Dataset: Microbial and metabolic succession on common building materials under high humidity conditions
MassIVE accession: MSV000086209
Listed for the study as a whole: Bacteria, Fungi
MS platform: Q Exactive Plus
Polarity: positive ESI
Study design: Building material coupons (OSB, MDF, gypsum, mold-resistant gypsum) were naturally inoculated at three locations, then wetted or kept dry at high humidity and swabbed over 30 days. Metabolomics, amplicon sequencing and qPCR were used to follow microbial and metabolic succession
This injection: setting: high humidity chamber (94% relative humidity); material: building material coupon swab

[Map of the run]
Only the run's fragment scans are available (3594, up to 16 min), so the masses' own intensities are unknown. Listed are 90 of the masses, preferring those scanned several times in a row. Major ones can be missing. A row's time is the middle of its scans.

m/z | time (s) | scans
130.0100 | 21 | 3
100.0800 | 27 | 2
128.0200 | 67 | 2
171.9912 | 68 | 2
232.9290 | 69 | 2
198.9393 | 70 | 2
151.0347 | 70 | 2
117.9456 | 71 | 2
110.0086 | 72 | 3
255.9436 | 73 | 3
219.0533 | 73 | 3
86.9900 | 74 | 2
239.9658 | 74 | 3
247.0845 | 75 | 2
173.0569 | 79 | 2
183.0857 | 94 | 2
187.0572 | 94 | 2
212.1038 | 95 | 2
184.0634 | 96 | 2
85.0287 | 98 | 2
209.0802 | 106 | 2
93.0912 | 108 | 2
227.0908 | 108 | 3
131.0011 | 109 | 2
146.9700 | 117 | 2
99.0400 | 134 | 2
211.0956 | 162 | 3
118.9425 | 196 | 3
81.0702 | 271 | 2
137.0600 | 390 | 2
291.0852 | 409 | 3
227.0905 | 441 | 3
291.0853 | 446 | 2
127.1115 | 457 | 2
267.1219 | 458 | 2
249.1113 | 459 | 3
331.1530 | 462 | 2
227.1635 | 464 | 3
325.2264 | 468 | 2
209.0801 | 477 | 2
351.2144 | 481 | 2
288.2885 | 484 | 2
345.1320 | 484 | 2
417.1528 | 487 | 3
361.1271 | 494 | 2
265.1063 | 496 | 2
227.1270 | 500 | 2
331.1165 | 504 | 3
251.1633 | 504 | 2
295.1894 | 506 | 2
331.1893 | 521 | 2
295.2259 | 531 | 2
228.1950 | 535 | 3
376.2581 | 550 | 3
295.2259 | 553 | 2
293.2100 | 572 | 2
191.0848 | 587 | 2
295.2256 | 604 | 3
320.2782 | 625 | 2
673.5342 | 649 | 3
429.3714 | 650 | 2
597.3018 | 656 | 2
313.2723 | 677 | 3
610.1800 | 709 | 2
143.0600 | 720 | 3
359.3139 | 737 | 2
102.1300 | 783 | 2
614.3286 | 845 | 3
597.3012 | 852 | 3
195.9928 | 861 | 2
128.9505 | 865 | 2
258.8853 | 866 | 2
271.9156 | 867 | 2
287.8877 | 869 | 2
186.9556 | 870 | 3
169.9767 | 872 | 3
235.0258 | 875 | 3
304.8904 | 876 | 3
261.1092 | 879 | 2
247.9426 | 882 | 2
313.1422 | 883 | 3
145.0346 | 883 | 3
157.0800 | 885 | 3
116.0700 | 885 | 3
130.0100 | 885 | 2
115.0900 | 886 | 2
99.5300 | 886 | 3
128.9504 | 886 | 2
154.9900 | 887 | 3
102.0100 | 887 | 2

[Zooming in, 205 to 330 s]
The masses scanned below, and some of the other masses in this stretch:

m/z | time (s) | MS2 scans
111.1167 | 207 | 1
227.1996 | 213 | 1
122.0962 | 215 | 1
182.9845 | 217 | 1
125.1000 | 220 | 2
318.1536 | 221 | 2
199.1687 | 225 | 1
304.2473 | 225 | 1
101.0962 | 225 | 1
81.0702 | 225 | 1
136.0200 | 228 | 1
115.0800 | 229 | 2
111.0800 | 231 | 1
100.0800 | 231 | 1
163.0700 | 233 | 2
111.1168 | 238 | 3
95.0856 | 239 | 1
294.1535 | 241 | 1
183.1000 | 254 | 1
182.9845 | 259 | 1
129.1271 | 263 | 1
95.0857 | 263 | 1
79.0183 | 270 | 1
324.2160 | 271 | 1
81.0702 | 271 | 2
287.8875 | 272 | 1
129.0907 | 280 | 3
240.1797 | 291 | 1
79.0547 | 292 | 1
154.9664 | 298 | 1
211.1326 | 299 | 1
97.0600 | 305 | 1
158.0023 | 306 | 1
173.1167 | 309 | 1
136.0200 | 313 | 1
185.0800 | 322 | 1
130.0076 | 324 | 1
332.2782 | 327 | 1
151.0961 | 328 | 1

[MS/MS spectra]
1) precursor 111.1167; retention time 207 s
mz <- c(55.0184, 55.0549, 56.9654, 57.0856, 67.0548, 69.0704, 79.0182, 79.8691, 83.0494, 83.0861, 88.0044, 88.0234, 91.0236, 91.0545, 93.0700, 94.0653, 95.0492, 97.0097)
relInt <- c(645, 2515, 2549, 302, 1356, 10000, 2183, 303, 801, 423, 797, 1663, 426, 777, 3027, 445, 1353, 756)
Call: Composition C8H15+; not identified further.
Assigned peaks:
  83.0861: C6H11+
  69.0704: C5H9+
  67.0548: C5H7+
  55.0549: C4H7+

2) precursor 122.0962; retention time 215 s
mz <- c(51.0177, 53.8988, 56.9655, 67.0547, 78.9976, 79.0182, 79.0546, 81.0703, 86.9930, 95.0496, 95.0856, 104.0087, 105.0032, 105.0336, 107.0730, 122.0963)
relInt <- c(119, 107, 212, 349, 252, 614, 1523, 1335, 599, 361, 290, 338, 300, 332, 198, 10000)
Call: Composition C8H12N+; not identified further.
Assigned peaks:
  122.0963: precursor
  107.0730: C7H9N+•
  95.0856: C7H11+
  81.0703: C6H9+
  79.0546: C6H7+
  67.0547: C5H7+

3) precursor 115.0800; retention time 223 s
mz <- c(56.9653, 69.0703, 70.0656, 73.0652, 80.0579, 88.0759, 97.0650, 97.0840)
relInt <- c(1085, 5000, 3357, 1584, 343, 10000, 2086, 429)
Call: Unknown.

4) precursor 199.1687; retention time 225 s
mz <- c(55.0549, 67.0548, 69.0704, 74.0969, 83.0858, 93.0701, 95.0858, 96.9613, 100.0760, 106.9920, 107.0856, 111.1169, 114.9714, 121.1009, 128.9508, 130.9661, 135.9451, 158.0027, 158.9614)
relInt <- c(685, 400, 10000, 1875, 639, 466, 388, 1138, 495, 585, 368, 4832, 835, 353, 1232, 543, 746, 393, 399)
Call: Ion C12H23O2+, likely [M+H]+ of C12H22O2; structure open.
Assigned peaks:
  111.1169: C8H15+
  93.0701: C7H9+
  83.0858: C6H11+
  69.0704: C5H9+
  55.0549: C4H7+

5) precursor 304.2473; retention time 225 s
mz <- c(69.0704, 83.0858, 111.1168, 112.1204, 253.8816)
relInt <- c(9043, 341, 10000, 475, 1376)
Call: Likely 2,2,4-Trimethyl-1,3-pentadienol diisobutyrate, CC(C)C(=O)OCC(C)(C)C(OC(=O)C(C)C)C(C)C (C16H30O4, [M+NH4]+). Likely class: Carboxylic acids and derivatives.
Candidates for C16H30O4 [M+NH4]+, with the chance of each:
  2,2,4-Trimethyl-1,3-pentadienol diisobutyrate, CC(C)C(=O)OCC(C)(C)C(OC(=O)C(C)C)C(C)C: 74%
  not listed: 26%
Assigned peaks:
  111.1168: C8H15+
  69.0704: C5H9+

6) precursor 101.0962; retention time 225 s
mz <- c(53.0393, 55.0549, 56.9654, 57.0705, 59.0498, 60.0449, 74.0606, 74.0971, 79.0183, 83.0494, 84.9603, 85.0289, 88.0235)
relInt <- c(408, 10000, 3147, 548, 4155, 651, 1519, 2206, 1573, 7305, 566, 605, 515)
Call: Composition C6H13O+; not identified further. A better scan would help confirm this.

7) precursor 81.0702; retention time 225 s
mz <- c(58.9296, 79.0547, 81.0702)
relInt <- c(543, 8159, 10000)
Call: Composition C6H9+; not identified further. A better scan would help confirm this.

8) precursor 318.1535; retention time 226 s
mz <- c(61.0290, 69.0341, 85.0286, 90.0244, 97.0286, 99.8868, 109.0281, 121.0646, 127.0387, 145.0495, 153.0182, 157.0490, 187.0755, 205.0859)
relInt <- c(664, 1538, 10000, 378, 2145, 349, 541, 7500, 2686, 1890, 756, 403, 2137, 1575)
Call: Tentatively Salidroside, OCC1OC(OCCc2ccc(O)cc2)C(O)C(O)C1O or a related isomer (C14H20O7, [M+NH4]+). Likely class: Organooxygen compounds.
Assigned peaks:
  205.0859: C12H13O3+
  187.0755: C12H11O2+
  157.0490: C7H9O4+
  153.0182: C7H5O4+
  145.0495: C6H9O4+
  127.0387: C6H7O3+
  121.0646: C8H9O+
  109.0281: C6H5O2+
  97.0286: C5H5O2+
  85.0286: C4H5O2+
  69.0341: C4H5O+
  61.0290: C2H5O2+

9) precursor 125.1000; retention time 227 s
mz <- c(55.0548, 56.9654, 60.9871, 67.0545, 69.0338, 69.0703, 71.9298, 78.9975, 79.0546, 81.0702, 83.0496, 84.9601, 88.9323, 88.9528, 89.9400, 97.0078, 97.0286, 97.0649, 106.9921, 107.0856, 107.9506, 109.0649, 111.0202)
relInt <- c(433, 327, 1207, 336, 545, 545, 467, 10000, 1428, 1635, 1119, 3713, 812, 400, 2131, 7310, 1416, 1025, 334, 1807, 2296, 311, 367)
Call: Unknown.

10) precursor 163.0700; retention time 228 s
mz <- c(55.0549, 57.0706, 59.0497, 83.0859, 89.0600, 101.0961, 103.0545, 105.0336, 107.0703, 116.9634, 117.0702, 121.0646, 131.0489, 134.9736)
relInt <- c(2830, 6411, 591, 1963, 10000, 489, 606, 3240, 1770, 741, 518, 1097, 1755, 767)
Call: Fragments with one fitting formula: 107.0703 C4H11O3+, 89.0600 C4H9O2+, 59.0497 C3H7O+. Commonly read as 89.0600 (polyethylene glycol unit), though other structures fit.

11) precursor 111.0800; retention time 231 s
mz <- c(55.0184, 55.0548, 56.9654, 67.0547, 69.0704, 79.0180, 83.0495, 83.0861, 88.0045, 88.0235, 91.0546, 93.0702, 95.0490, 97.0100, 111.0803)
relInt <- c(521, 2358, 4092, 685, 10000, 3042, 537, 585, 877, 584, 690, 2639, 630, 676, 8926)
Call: Composition C7H11O+; not identified further.
Assigned peaks:
  111.0803: precursor
  95.0490: C6H7O+
  93.0702: C7H9+
  83.0861: C6H11+
  83.0495: C5H7O+
  69.0704: C5H9+
  67.0547: C5H7+
  55.0548: C4H7+
  55.0184: C3H3O+

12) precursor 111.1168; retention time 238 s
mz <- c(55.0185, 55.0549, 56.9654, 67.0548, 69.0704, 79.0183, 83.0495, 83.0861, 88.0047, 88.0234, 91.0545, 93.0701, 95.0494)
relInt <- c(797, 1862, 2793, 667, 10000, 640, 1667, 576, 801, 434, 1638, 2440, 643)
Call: Composition C8H15+; not identified further.
Assigned peaks:
  83.0861: C6H11+
  69.0704: C5H9+
  67.0548: C5H7+
  55.0549: C4H7+

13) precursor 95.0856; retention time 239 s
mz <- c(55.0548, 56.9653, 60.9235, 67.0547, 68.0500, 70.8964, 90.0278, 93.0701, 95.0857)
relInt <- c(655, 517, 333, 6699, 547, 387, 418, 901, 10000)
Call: Composition C7H11+; not identified further.
Assigned peaks:
  95.0857: precursor
  67.0547: C5H7+
  55.0548: C4H7+

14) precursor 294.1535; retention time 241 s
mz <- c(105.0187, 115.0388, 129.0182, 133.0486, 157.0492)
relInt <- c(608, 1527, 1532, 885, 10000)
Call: C12H20O7, seen as [M+NH4]+. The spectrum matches Triethyl citrate, O(CC)C(=O)CC(O)(CC(=O)OCC)C(=O)OCC (MSI level 2). Regioisomers cannot be ruled out by MS2. Class: Carboxylic acids and derivatives.
Assigned peaks:
  157.0492: C7H9O4+
  133.0486: C5H9O4+
  129.0182: C5H5O4+
  115.0388: C5H7O3+
  105.0187: C3H5O4+

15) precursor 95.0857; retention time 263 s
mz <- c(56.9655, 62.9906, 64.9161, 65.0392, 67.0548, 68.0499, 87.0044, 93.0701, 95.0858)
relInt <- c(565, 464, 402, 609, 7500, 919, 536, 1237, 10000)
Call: Composition C7H11+; not identified further.
Assigned peaks:
  95.0858: precursor
  67.0548: C5H7+
  65.0392: C5H5+

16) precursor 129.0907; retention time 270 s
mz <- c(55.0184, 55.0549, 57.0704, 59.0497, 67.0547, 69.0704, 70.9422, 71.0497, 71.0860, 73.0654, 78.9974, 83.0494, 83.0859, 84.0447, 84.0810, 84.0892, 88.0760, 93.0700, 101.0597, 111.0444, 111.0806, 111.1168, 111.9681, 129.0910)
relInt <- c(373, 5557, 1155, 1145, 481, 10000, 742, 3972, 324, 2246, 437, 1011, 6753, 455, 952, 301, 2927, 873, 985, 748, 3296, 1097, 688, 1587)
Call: Ion C7H13O2+, likely [M+H]+ of C7H12O2; structure open.
Assigned peaks:
  129.0910: precursor
  111.0806: C7H11O+
  101.0597: C5H9O2+
  93.0700: C7H9+
  83.0859: C6H11+
  83.0494: C5H7O+
  73.0654: C4H9O+
  71.0497: C4H7O+
  69.0704: C5H9+
  67.0547: C5H7+
  59.0497: C3H7O+
  57.0704: C4H9+
  55.0549: C4H7+

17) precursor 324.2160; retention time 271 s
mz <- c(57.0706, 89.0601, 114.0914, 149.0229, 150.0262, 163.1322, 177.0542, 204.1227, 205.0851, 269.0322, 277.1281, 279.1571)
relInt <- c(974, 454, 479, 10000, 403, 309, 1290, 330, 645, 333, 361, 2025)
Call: Ion C18H30NO4+, likely [M+NH4]+ of C18H26O4; structure open. Likely class: Benzene and substituted derivatives.
Assigned peaks:
  177.0542: C10H9O3+
  149.0229: C8H5O3+
  57.0706: C4H9+

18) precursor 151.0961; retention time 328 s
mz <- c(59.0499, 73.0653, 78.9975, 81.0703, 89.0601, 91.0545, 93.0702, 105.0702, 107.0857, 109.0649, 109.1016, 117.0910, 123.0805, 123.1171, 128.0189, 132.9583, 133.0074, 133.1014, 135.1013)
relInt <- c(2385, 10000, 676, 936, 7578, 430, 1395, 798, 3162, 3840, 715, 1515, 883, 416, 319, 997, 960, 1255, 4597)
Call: Ion C6H15O4+, likely [M+H]+ of C6H14O4; structure open.
Candidates for C6H14O4 [M+H]+, with the chance of each:
  Triethylene glycol, OCCOCCOCCO: 26%
  1-ethoxy-2-(2-hydroperoxyethoxy)ethane, CCOCCOCCOO: 13%
  not listed: 61%
Assigned peaks:
  89.0601: C4H9O2+
  73.0653: C4H9O+
  59.0499: C3H7O+

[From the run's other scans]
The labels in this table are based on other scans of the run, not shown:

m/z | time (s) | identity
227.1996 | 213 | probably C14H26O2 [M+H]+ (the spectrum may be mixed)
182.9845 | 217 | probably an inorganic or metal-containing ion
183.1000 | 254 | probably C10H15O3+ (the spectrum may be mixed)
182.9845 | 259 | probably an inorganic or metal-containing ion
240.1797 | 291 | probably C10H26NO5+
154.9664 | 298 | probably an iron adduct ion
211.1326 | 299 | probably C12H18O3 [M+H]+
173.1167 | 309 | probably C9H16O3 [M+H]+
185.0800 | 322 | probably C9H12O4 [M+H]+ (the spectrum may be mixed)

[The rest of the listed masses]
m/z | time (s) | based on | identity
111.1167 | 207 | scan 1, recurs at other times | C8H15+ (perhaps background, or a peak's tail)
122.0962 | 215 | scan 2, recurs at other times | C8H12N+ (perhaps background, or a peak's tail)
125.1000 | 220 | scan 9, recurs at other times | not assigned (perhaps background, or a peak's tail)
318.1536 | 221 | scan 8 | tentatively Salidroside or an isomer, C14H20O7 [M+NH4]+
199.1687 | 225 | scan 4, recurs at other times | probably C12H22O2 [M+H]+ (perhaps background, or a peak's tail)
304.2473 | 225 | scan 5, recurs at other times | likely 2,2,4-Trimethyl-1,3-pentadienol diisobutyrate, C16H30O4 [M+NH4]+, usually a lab contaminant (perhaps background, or a peak's tail)
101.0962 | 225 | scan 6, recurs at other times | probably C6H13O+ (perhaps background, or a peak's tail)
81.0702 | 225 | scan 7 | probably C6H9+
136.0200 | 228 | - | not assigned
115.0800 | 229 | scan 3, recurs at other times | not assigned (perhaps background, or a peak's tail)
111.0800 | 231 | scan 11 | C7H11O+
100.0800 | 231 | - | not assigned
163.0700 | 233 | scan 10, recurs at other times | not assigned (perhaps background, or a peak's tail)
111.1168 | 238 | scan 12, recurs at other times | C8H15+ (perhaps background, or a peak's tail)
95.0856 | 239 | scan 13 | C7H11+
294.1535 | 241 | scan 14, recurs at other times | putatively Triethyl citrate, C12H20O7 [M+NH4]+, usually a lab contaminant (perhaps background, or a peak's tail)
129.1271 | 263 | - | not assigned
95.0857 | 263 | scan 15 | C7H11+
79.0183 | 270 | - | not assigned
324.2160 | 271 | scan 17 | probably C18H26O4 [M+NH4]+
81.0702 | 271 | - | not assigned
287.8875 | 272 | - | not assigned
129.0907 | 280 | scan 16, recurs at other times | probably C7H12O2 [M+H]+ (perhaps background, or a peak's tail)
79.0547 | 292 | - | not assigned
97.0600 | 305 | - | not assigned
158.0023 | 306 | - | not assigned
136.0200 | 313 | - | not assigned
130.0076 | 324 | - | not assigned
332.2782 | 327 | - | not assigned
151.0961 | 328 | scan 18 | probably C6H14O4 [M+H]+